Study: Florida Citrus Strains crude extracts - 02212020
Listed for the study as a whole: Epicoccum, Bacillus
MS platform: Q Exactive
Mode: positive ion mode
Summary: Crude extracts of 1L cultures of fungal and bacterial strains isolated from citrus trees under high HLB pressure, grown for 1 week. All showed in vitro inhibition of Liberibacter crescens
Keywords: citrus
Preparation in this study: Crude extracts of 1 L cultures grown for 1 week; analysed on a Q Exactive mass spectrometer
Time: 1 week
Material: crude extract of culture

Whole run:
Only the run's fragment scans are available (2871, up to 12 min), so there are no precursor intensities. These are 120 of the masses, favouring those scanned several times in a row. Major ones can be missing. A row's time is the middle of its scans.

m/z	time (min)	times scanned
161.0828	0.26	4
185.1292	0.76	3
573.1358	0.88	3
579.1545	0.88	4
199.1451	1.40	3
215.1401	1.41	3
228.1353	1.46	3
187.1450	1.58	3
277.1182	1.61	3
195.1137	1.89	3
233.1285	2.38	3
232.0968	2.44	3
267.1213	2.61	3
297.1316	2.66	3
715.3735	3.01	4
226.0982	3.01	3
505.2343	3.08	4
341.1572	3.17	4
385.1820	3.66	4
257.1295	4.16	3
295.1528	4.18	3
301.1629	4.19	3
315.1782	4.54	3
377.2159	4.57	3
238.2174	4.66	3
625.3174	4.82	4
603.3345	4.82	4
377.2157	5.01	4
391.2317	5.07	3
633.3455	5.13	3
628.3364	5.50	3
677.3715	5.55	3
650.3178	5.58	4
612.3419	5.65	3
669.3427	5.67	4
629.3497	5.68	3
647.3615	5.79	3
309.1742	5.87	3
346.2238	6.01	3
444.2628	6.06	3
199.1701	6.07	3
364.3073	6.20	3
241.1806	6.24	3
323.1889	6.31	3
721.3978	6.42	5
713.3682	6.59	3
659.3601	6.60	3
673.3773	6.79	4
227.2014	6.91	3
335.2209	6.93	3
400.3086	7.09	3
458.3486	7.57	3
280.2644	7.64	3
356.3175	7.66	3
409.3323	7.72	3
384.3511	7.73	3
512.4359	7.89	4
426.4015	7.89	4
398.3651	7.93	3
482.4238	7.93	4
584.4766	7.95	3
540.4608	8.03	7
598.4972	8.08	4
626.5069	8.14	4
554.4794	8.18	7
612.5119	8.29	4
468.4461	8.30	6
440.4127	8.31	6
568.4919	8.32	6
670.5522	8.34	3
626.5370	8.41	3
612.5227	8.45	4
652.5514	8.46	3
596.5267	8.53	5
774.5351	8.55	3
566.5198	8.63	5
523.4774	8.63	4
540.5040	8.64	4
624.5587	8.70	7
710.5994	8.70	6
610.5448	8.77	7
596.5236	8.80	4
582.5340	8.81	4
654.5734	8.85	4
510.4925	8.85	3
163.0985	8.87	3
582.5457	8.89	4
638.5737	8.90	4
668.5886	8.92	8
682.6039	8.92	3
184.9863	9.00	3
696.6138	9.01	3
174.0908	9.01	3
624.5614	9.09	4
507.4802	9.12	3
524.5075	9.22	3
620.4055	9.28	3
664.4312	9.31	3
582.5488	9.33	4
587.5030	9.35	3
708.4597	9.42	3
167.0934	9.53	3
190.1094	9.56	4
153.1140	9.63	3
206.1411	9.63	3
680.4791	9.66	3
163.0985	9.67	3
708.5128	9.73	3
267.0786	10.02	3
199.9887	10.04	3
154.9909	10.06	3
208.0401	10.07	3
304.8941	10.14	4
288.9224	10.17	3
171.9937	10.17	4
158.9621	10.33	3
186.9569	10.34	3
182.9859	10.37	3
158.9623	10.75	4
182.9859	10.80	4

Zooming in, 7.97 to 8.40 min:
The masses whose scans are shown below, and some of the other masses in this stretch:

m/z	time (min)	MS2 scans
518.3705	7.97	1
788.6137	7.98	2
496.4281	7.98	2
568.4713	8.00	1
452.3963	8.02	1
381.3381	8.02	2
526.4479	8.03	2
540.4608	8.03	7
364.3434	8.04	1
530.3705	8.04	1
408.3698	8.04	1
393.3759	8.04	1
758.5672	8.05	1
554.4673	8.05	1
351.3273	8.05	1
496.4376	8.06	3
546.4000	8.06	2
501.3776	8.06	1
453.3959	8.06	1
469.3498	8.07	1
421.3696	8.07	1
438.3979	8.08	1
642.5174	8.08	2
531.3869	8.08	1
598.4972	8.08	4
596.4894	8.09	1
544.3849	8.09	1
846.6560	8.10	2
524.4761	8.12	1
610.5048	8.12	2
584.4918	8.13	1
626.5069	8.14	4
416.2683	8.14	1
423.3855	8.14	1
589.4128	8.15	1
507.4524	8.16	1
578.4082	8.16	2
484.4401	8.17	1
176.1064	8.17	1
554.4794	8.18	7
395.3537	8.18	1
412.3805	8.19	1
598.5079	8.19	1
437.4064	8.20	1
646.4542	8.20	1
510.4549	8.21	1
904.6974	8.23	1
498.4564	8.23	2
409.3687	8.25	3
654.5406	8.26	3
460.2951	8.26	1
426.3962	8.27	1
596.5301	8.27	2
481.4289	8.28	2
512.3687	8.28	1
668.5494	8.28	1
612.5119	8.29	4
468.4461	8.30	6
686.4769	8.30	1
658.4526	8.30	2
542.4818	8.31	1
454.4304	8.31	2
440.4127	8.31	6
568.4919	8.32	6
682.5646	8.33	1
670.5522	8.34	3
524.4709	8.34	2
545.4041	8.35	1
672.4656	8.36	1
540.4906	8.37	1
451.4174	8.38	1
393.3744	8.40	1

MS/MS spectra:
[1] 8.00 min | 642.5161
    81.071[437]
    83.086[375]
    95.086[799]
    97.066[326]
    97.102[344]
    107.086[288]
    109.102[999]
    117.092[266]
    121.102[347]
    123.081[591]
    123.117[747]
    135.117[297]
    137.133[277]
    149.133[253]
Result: C33H72NO10+; most likely C33H68O10 as [M+NH4]+. No structure assigned. This scan alone may not settle the call. Estimated probability 0.72.
Peaks: 81.071 C6H9+; 83.086 C6H11+; 95.086 C7H11+; 97.066 C6H9O+; 97.102 C7H13+; 107.086 C8H11+; 109.102 C8H13+; 117.092 C6H13O2+; 121.102 C9H13+; 123.081 C8H11O+; 123.117 C9H15+; 135.117 C10H15+; 137.133 C10H17+; 149.133 C11H17+
Chance of each structure for C33H68O10 [M+NH4]+: CCCCCCCCCCCCCCCOCCOCCOCCOCCOCCOCCOCCOCCOCCO 35%; not listed 65%

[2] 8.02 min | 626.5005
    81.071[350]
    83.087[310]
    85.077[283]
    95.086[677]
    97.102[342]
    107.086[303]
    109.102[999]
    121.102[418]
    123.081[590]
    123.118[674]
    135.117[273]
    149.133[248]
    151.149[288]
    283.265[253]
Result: C36H68NO7+; most likely C36H64O7 as [M+NH4]+. No structure assigned. Estimated probability 0.82.
Peaks: 81.071 C6H9+; 83.087 C6H11+; 95.086 C7H11+; 97.102 C7H13+; 107.086 C8H11+; 109.102 C8H13+; 121.102 C9H13+; 123.081 C8H11O+; 123.118 C9H15+; 135.117 C10H15+; 149.133 C11H17+; 151.149 C11H19+; 283.265 C18H35O2+

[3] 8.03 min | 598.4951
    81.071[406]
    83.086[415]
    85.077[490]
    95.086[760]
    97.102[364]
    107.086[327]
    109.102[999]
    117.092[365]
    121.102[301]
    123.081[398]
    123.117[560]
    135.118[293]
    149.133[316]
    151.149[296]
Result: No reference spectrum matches. No confident formula. Fragments with one fitting formula: 151.149 C11H19+, 149.133 C11H17+, 135.118 C10H15+, 123.117 C9H15+, 123.081 C8H11O+, 121.102 C9H13+, 117.092 C6H13O2+, 109.102 C8H13+, 107.086 C8H11+, 97.102 C7H13+, 95.086 C7H11+, 85.077 C4H9N2+, 83.086 C6H11+, 81.071 C6H9+.

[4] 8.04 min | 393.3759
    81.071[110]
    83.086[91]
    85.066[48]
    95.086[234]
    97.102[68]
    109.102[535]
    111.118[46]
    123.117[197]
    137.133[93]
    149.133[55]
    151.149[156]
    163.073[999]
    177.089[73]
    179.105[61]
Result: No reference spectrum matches. No confident formula. Fragments with one fitting formula: 151.149 C11H19+, 149.133 C11H17+, 137.133 C10H17+, 123.117 C9H15+, 109.102 C8H13+, 97.102 C7H13+, 95.086 C7H11+, 83.086 C6H11+, 81.071 C6H9+.

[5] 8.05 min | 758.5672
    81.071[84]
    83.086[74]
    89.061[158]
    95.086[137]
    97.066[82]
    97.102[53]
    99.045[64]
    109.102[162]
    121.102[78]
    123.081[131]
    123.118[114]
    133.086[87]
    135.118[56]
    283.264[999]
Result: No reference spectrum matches. No confident formula. Fragments with one fitting formula: 135.118 C10H15+, 133.086 C6H13O3+, 123.118 C9H15+, 123.081 C8H11O+, 121.102 C9H13+, 109.102 C8H13+, 99.045 C5H7O2+, 97.102 C7H13+, 97.066 C6H9O+, 95.086 C7H11+, 89.061 C4H9O2+, 83.086 C6H11+, 81.071 C6H9+. Possible markers: 89.061 (polyethylene glycol unit).

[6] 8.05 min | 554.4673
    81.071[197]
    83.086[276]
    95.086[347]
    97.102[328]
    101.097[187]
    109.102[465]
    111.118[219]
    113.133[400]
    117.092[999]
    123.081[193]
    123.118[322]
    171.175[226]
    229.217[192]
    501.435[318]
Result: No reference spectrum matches. No confident formula. Fragments with one fitting formula: 171.175 C11H23O+, 123.118 C9H15+, 123.081 C8H11O+, 117.092 C6H13O2+, 113.133 C8H17+, 111.118 C8H15+, 109.102 C8H13+, 101.097 C6H13O+, 97.102 C7H13+, 95.086 C7H11+, 83.086 C6H11+, 81.071 C6H9+.

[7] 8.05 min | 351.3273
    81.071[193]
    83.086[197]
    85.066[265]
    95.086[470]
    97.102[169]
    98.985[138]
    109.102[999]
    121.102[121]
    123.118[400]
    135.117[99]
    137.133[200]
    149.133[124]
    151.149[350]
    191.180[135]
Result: C23H43O2+; most likely C23H42O2 as [M+H]+. No structure assigned. Estimated probability 0.76.
Peaks: 81.071 C6H9+; 83.086 C6H11+; 85.066 C5H9O+; 95.086 C7H11+; 97.102 C7H13+; 109.102 C8H13+; 121.102 C9H13+; 123.118 C9H15+; 135.117 C10H15+; 137.133 C10H17+; 149.133 C11H17+; 151.149 C11H19+; 191.180 C14H23+

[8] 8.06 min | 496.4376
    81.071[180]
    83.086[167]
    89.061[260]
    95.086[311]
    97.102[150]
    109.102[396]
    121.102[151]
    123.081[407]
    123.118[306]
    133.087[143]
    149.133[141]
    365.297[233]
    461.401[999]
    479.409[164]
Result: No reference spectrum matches. No confident formula. Mass differences fit H2O + NH3 to 461.401. Fragments with one fitting formula: 149.133 C11H17+, 133.087 C6H13O3+, 123.118 C9H15+, 123.081 C8H11O+, 121.102 C9H13+, 109.102 C8H13+, 97.102 C7H13+, 95.086 C7H11+, 89.061 C4H9O2+, 83.086 C6H11+, 81.071 C6H9+. Possible markers: 89.061 (polyethylene glycol unit).

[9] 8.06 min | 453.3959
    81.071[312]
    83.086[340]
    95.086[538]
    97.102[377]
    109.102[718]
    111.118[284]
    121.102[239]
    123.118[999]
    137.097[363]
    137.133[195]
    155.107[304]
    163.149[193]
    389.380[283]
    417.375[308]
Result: C28H53O4+; most likely C28H52O4 as [M+H]+. No structure assigned. Estimated probability 0.83.
Peaks: 81.071 C6H9+; 83.086 C6H11+; 95.086 C7H11+; 97.102 C7H13+; 109.102 C8H13+; 111.118 C8H15+; 121.102 C9H13+; 123.118 C9H15+; 137.097 C9H13O+; 137.133 C10H17+; 155.107 C9H15O2+; 163.149 C12H19+; 389.380 C27H49O+; 417.375 C28H49O2+

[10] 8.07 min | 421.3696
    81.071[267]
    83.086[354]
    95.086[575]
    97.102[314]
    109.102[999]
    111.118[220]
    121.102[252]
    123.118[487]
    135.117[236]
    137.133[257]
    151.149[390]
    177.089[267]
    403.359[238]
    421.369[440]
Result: Ion formula C27H49O3+; adduct and structure open. Estimated probability 0.95.
Peaks: 81.071 C6H9+; 83.086 C6H11+; 95.086 C7H11+; 97.102 C7H13+; 109.102 C8H13+; 111.118 C8H15+; 121.102 C9H13+; 123.118 C9H15+; 135.117 C10H15+; 137.133 C10H17+; 151.149 C11H19+; 403.359 C27H47O2+; 421.369 C27H49O3+ precursor

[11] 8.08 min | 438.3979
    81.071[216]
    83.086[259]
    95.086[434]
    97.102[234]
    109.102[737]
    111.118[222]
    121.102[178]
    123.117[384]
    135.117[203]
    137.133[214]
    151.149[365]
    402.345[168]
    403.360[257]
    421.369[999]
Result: C27H52NO3+; most likely C27H48O3 as [M+NH4]+. No structure assigned. Estimated probability 0.97.
Peaks: 81.071 C6H9+; 83.086 C6H11+; 95.086 C7H11+; 97.102 C7H13+; 109.102 C8H13+; 111.118 C8H15+; 121.102 C9H13+; 123.117 C9H15+; 135.117 C10H15+; 137.133 C10H17+; 151.149 C11H19+; 403.360 C27H47O2+; 421.369 C27H49O3+

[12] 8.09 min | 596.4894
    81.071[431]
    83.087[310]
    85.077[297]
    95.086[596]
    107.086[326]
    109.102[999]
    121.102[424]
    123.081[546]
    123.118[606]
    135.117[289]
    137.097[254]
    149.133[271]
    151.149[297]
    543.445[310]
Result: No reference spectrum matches. Candidate ion formulas, none certain: C35H66NO6+, score 0.65. Top candidate: [M+NH4]+ of C35H62O6. Assuming C35H66NO6+: assigned product ions: 543.445 C35H59O4+, 151.149 C11H19+, 149.133 C11H17+, 137.097 C9H13O+, 135.117 C10H15+, 123.118 C9H15+, 123.081 C8H11O+, 121.102 C9H13+, 109.102 C8H13+, 107.086 C8H11+, 95.086 C7H11+, 83.087 C6H11+, 81.071 C6H9+.

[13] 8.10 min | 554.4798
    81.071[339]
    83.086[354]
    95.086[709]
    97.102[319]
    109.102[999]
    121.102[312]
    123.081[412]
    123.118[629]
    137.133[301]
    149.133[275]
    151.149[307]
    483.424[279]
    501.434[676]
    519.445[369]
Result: C33H64NO5+; most likely C33H60O5 as [M+NH4]+. No structure assigned. Estimated probability 0.84.
Peaks: 81.071 C6H9+; 83.086 C6H11+; 95.086 C7H11+; 97.102 C7H13+; 109.102 C8H13+; 121.102 C9H13+; 123.081 C8H11O+; 123.118 C9H15+; 137.133 C10H17+; 149.133 C11H17+; 151.149 C11H19+; 483.424 C33H55O2+; 501.434 C33H57O3+; 519.445 C33H59O4+

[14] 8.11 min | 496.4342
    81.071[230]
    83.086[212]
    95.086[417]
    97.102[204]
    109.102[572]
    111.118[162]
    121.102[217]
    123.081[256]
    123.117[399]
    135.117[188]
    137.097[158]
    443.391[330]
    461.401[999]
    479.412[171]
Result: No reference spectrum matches. No confident formula. Fragments with one fitting formula: 137.097 C9H13O+, 135.117 C10H15+, 123.117 C9H15+, 123.081 C8H11O+, 121.102 C9H13+, 111.118 C8H15+, 109.102 C8H13+, 97.102 C7H13+, 95.086 C7H11+, 83.086 C6H11+, 81.071 C6H9+.

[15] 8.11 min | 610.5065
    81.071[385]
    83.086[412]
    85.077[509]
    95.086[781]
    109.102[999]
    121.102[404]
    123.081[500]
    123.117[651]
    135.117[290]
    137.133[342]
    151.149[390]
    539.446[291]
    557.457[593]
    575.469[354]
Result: Best ion formula, uncertain: C36H68NO6+. Estimated probability 0.56.
Peaks: 81.071 C6H9+; 83.086 C6H11+; 95.086 C7H11+; 109.102 C8H13+; 121.102 C9H13+; 123.081 C8H11O+; 123.117 C9H15+; 135.117 C10H15+; 137.133 C10H17+; 151.149 C11H19+; 539.446 C36H59O3+; 557.457 C36H61O4+; 575.469 C36H63O5+

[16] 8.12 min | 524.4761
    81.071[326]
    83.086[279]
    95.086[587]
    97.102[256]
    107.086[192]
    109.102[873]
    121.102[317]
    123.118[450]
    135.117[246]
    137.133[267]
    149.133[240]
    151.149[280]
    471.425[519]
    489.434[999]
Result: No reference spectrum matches. No confident formula. Fragments with one fitting formula: 151.149 C11H19+, 149.133 C11H17+, 137.133 C10H17+, 135.117 C10H15+, 123.118 C9H15+, 121.102 C9H13+, 109.102 C8H13+, 107.086 C8H11+, 97.102 C7H13+, 95.086 C7H11+, 83.086 C6H11+, 81.071 C6H9+.

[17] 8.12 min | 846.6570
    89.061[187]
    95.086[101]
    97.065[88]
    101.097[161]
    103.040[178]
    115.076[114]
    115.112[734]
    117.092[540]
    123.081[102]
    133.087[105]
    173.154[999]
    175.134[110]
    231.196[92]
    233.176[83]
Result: C43H92NO14+; most likely C43H88O14 as [M+NH4]+. No structure assigned. Estimated probability 0.80.
Peaks: 89.061 C4H9O2+; 95.086 C7H11+; 97.065 C6H9O+; 101.097 C6H13O+; 103.040 C4H7O3+; 115.076 C6H11O2+; 115.112 C7H15O+; 117.092 C6H13O2+; 123.081 C8H11O+; 133.087 C6H13O3+; 173.154 C10H21O2+; 175.134 C9H19O3+; 231.196 C13H27O3+; 233.176 C12H25O4+
Chance of each structure for C43H88O14 [M+NH4]+: CCCCOCC(C)OCC(C)OCC(C)OCC(C)OCC(C)OCC(C)OCC(C)OCC(C)OCC(C)OCC(C)OCC(C)OCC(C)OCC(C)O (in silico) 17%; CCCCOC(C)COC(C)COC(C)COC(C)COC(C)COC(C)COC(C)COC(C)COC(C)COC(C)COC(C)COC(C)COC(C)CO 9%; not listed 74%

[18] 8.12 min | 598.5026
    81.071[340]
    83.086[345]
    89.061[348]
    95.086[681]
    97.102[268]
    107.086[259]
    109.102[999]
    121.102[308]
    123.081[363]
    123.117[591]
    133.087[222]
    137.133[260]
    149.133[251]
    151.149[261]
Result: Best ion formula, uncertain: C42H64NO+. Estimated probability 0.56.
Peaks: 81.071 C6H9+; 83.086 C6H11+; 95.086 C7H11+; 97.102 C7H13+; 107.086 C8H11+; 109.102 C8H13+; 121.102 C9H13+; 123.081 C8H11O+; 123.117 C9H15+; 137.133 C10H17+; 149.133 C11H17+; 151.149 C11H19+

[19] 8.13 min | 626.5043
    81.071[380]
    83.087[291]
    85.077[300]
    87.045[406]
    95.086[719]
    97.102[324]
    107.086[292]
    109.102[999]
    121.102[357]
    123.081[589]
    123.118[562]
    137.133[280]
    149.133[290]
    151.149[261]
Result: C36H68NO7+; most likely C36H64O7 as [M+NH4]+. No structure assigned. Estimated probability 0.81.
Peaks: 81.071 C6H9+; 83.087 C6H11+; 87.045 C4H7O2+; 95.086 C7H11+; 97.102 C7H13+; 107.086 C8H11+; 109.102 C8H13+; 121.102 C9H13+; 123.081 C8H11O+; 123.118 C9H15+; 137.133 C10H17+; 149.133 C11H17+; 151.149 C11H19+

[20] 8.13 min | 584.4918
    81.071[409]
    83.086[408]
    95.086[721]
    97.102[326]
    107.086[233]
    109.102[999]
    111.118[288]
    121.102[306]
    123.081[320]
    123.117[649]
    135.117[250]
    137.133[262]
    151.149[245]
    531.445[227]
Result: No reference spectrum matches. Candidate ion formulas, none certain: C34H66NO6+, score 0.70. Top candidate: [M+NH4]+ of C34H62O6. Assuming C34H66NO6+: assigned ions: 531.445 C34H59O4+, 151.149 C11H19+, 137.133 C10H17+, 135.117 C10H15+, 123.117 C9H15+, 123.081 C8H11O+, 121.102 C9H13+, 111.118 C8H15+, 109.102 C8H13+, 107.086 C8H11+, 97.102 C7H13+, 95.086 C7H11+, 83.086 C6H11+, 81.071 C6H9+.

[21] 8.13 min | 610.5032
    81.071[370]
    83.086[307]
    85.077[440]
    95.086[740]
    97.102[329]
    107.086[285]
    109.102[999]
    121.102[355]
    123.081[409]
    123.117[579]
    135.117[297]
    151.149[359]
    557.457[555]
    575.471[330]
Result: Best ion formula, uncertain: C36H68NO6+. Estimated probability 0.56.
Peaks: 81.071 C6H9+; 83.086 C6H11+; 95.086 C7H11+; 97.102 C7H13+; 107.086 C8H11+; 109.102 C8H13+; 121.102 C9H13+; 123.081 C8H11O+; 123.117 C9H15+; 135.117 C10H15+; 151.149 C11H19+; 557.457 C36H61O4+; 575.471 C36H63O5+

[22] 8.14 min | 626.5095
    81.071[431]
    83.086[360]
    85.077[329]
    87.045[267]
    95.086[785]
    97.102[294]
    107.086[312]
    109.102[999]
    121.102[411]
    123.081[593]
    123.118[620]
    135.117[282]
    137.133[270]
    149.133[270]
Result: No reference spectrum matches. No confident formula. Fragments with one fitting formula: 149.133 C11H17+, 137.133 C10H17+, 135.117 C10H15+, 123.118 C9H15+, 123.081 C8H11O+, 121.102 C9H13+, 109.102 C8H13+, 107.086 C8H11+, 97.102 C7H13+, 95.086 C7H11+, 87.045 C4H7O2+, 85.077 C4H9N2+, 83.086 C6H11+, 81.071 C6H9+.

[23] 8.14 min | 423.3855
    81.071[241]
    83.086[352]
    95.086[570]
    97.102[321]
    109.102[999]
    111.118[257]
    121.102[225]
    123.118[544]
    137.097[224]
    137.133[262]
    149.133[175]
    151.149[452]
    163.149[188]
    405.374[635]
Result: Ion formula C27H51O3+; adduct and structure open. Estimated probability 0.93.
Peaks: 81.071 C6H9+; 83.086 C6H11+; 95.086 C7H11+; 97.102 C7H13+; 109.102 C8H13+; 111.118 C8H15+; 121.102 C9H13+; 123.118 C9H15+; 137.097 C9H13O+; 137.133 C10H17+; 149.133 C11H17+; 151.149 C11H19+; 163.149 C12H19+; 405.374 C27H49O2+

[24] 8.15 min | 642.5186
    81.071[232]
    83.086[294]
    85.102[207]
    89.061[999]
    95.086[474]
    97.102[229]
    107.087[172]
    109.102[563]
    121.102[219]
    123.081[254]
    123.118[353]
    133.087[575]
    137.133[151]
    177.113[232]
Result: C33H72NO10+; most likely C33H68O10 as [M+NH4]+. No structure assigned. Estimated probability 0.91. Likely class: Organooxygen compounds. This scan alone may not settle the call.
Peaks: 81.071 C6H9+; 83.086 C6H11+; 85.102 C6H13+; 89.061 C4H9O2+; 95.086 C7H11+; 97.102 C7H13+; 107.087 C8H11+; 109.102 C8H13+; 121.102 C9H13+; 123.081 C8H11O+; 123.118 C9H15+; 133.087 C6H13O3+; 137.133 C10H17+; 177.113 C8H17O4+
Chance of each structure for C33H68O10 [M+NH4]+: CCCCCCCCCCCCCCCOCCOCCOCCOCCOCCOCCOCCOCCOCCO 46%; not listed 54%

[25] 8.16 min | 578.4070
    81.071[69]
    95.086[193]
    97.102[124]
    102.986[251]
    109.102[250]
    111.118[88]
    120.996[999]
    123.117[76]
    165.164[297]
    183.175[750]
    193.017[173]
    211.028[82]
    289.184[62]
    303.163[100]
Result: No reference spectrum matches. No confident formula. Fragments with one fitting formula: 165.164 C12H21+, 123.117 C9H15+, 111.118 C8H15+, 109.102 C8H13+, 97.102 C7H13+, 95.086 C7H11+, 81.071 C6H9+.

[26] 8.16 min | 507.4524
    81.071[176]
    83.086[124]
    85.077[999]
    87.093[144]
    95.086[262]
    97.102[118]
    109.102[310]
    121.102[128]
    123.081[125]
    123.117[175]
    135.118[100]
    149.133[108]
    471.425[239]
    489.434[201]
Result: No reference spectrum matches. Candidate ion formulas, none certain: C31H59N2O3+, score 0.24. Fragments with one fitting formula: 149.133 C11H17+, 135.118 C10H15+, 123.117 C9H15+, 123.081 C8H11O+, 121.102 C9H13+, 109.102 C8H13+, 97.102 C7H13+, 95.086 C7H11+, 87.093 C4H11N2+, 85.077 C4H9N2+, 83.086 C6H11+, 81.071 C6H9+.

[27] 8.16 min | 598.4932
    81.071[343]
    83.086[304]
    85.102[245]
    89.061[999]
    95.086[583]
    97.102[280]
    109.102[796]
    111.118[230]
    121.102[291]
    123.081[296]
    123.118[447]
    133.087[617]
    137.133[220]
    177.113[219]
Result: Best ion formula, uncertain: C31H68NO9+. This scan alone may not settle the call. Estimated probability 0.74.
Peaks: 81.071 C6H9+; 83.086 C6H11+; 85.102 C6H13+; 95.086 C7H11+; 97.102 C7H13+; 109.102 C8H13+; 111.118 C8H15+; 121.102 C9H13+; 123.081 C8H11O+; 123.118 C9H15+; 137.133 C10H17+
Chance of each structure for C31H64O9 [M+NH4]+: CCCCCCCCCCCCCCCOCCOCCOCCOCCOCCOCCOCCOCCO 41%; not listed 59%

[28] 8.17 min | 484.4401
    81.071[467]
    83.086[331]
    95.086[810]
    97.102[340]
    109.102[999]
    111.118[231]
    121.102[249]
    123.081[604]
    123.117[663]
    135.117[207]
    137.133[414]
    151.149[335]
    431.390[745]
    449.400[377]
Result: C29H58NO4+; most likely C29H54O4 as [M+NH4]+. No structure assigned. Estimated probability 0.93.
Peaks: 81.071 C6H9+; 83.086 C6H11+; 95.086 C7H11+; 97.102 C7H13+; 109.102 C8H13+; 111.118 C8H15+; 121.102 C9H13+; 123.081 C8H11O+; 123.117 C9H15+; 135.117 C10H15+; 137.133 C10H17+; 151.149 C11H19+; 431.390 C29H51O2+; 449.400 C29H53O3+

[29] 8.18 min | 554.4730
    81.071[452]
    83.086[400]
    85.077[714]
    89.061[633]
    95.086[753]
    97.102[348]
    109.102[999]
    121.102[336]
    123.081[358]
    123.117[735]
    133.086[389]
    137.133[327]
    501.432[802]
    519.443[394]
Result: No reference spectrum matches. No confident formula. Fragments with one fitting formula: 137.133 C10H17+, 133.086 C6H13O3+, 123.117 C9H15+, 123.081 C8H11O+, 121.102 C9H13+, 109.102 C8H13+, 97.102 C7H13+, 95.086 C7H11+, 89.061 C4H9O2+, 85.077 C4H9N2+, 83.086 C6H11+, 81.071 C6H9+. Possible markers: 133.086 (polyethylene glycol unit), 89.061 (polyethylene glycol unit).

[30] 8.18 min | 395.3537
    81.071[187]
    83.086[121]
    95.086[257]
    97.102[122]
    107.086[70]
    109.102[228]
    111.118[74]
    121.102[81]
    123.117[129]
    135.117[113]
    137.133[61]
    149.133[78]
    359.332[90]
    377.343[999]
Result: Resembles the [M+H]+ spectrum of FA 22:1 (m/z 339.3258); the precursor differs by +C3H4O. So [M+H]+ of C25H46O3. The formula is firmer than the structure.
Peaks: 81.071 C6H9+; 83.086 C6H11+; 95.086 C7H11+; 97.102 C7H13+; 107.086 C8H11+; 109.102 C8H13+; 111.118 C8H15+; 121.102 C9H13+; 123.117 C9H15+; 135.117 C10H15+; 137.133 C10H17+; 149.133 C11H17+; 359.332 C25H43O+; 377.343 C25H45O2+

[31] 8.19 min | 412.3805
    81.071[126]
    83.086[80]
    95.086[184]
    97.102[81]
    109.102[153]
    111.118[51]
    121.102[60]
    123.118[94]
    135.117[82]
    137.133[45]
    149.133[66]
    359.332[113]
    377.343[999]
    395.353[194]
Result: Comes out with scan 30, and the two masses fit one molecule, C25H46O3, as [M+H]+ there and [M+NH4]+ here. The ion is then C25H50NO3+.
Peaks: 81.071 C6H9+; 83.086 C6H11+; 95.086 C7H11+; 97.102 C7H13+; 109.102 C8H13+; 111.118 C8H15+; 121.102 C9H13+; 123.118 C9H15+; 135.117 C10H15+; 137.133 C10H17+; 149.133 C11H17+; 359.332 C25H43O+; 377.343 C25H45O2+; 395.353 C25H47O3+

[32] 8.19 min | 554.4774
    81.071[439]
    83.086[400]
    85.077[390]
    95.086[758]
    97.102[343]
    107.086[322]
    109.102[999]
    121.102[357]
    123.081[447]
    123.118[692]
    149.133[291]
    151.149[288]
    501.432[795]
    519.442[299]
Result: C33H64NO5+; most likely C33H60O5 as [M+NH4]+. No structure assigned. Estimated probability 0.84.
Peaks: 81.071 C6H9+; 83.086 C6H11+; 95.086 C7H11+; 97.102 C7H13+; 107.086 C8H11+; 109.102 C8H13+; 121.102 C9H13+; 123.081 C8H11O+; 123.118 C9H15+; 149.133 C11H17+; 151.149 C11H19+; 501.432 C33H57O3+; 519.442 C33H59O4+

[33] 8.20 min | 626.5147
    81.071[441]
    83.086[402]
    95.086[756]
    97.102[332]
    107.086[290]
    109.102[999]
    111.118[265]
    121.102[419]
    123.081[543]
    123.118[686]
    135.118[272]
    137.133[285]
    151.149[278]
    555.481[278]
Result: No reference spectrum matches. Candidate ion formulas, none certain: C40H68NO4+, score 0.42. Fragments with one fitting formula: 151.149 C11H19+, 137.133 C10H17+, 135.118 C10H15+, 123.118 C9H15+, 123.081 C8H11O+, 121.102 C9H13+, 111.118 C8H15+, 109.102 C8H13+, 107.086 C8H11+, 97.102 C7H13+, 95.086 C7H11+, 83.086 C6H11+, 81.071 C6H9+.

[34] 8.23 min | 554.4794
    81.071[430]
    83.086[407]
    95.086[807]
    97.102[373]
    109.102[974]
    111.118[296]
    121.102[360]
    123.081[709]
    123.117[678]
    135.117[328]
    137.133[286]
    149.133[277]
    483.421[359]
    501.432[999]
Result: Best ion formula, uncertain: C33H64NO5+. Estimated probability 0.84.
Peaks: 81.071 C6H9+; 83.086 C6H11+; 95.086 C7H11+; 97.102 C7H13+; 109.102 C8H13+; 111.118 C8H15+; 121.102 C9H13+; 123.081 C8H11O+; 123.117 C9H15+; 135.117 C10H15+; 137.133 C10H17+; 149.133 C11H17+; 483.421 C33H55O2+; 501.432 C33H57O3+

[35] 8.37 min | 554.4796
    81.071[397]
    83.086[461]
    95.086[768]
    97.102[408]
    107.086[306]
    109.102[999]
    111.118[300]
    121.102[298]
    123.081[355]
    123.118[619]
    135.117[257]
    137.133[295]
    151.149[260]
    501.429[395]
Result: Best ion formula, uncertain: C33H64NO5+. Estimated probability 0.84.
Peaks: 81.071 C6H9+; 83.086 C6H11+; 95.086 C7H11+; 97.102 C7H13+; 107.086 C8H11+; 109.102 C8H13+; 111.118 C8H15+; 121.102 C9H13+; 123.081 C8H11O+; 123.118 C9H15+; 135.117 C10H15+; 137.133 C10H17+; 151.149 C11H19+

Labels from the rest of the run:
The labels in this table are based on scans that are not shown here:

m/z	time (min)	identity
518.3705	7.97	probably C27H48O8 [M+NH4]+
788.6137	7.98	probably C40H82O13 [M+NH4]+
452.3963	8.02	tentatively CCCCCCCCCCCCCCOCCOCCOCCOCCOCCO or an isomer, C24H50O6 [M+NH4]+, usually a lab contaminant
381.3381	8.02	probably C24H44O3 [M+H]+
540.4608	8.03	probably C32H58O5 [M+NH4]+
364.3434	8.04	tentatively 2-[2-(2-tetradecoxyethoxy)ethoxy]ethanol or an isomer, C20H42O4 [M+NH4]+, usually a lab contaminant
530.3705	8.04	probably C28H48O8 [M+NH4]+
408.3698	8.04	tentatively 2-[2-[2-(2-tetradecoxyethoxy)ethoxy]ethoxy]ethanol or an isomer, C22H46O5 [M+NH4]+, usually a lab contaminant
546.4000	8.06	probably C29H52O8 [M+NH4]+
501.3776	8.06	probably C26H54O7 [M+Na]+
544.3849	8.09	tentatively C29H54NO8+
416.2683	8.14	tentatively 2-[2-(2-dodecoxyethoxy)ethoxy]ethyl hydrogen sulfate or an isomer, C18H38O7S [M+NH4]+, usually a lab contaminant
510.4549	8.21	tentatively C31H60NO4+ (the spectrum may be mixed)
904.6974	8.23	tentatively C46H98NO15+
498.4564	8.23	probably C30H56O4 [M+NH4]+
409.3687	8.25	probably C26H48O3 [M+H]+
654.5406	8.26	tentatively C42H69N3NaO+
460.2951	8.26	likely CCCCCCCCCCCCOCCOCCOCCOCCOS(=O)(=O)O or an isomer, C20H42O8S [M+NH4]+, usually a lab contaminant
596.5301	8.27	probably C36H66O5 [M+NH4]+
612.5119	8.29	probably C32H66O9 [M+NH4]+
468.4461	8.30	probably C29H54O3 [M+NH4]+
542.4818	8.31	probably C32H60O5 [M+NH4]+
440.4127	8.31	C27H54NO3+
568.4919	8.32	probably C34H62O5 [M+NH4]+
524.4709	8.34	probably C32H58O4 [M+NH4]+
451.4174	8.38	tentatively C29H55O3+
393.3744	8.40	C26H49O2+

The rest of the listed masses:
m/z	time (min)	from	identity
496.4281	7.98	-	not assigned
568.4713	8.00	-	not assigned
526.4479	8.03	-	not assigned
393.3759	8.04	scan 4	not assigned
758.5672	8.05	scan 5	not assigned
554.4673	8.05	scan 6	not assigned
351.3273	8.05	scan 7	probably C23H42O2 [M+H]+
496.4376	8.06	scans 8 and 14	not assigned
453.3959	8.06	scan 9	probably C28H52O4 [M+H]+
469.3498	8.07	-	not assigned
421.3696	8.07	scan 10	C27H49O3+
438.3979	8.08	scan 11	probably C27H48O3 [M+NH4]+
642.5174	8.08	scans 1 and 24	probably C33H68O10 [M+NH4]+
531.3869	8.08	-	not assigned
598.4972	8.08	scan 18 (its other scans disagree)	tentatively C42H64NO+
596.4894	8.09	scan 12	not assigned
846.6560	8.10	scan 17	probably C43H88O14 [M+NH4]+
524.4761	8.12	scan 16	not assigned
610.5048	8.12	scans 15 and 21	tentatively C36H68NO6+
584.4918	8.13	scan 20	not assigned
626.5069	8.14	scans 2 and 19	probably C36H64O7 [M+NH4]+
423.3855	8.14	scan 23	C27H51O3+
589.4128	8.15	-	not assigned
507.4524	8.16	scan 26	not assigned
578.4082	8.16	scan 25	not assigned
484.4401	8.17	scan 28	probably C29H54O4 [M+NH4]+
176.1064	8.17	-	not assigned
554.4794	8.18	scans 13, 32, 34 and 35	probably C33H60O5 [M+NH4]+
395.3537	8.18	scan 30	probably C25H46O3 [M+H]+
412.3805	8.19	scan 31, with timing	probably [M+NH4]+ of the molecule that gives 395.3537 (C25H46O3)
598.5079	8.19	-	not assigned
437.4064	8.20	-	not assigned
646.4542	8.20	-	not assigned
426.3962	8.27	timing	probably [M+NH4]+ of the molecule that gives 409.3687 (C26H48O3)
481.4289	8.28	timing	probably [M+H]+ of the molecule that gives 498.4564 (C30H56O4)
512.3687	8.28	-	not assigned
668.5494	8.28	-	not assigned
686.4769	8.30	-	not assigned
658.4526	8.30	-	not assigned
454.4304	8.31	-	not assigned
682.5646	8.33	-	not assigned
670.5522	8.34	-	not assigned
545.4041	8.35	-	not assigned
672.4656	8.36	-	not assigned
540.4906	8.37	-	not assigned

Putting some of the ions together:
- At 8.18 min, 2 masses probably come from one molecule, C25H46O3: 395.3537 [M+H]+ and 412.3805 [M+NH4]+.
- At 8.23 min, 2 masses probably come from one molecule, C30H56O4: 498.4564 [M+NH4]+ and 481.4289 [M+H]+.
- At 8.25 min, 2 masses probably come from one molecule, C26H48O3: 409.3687 [M+H]+ and 426.3962 [M+NH4]+.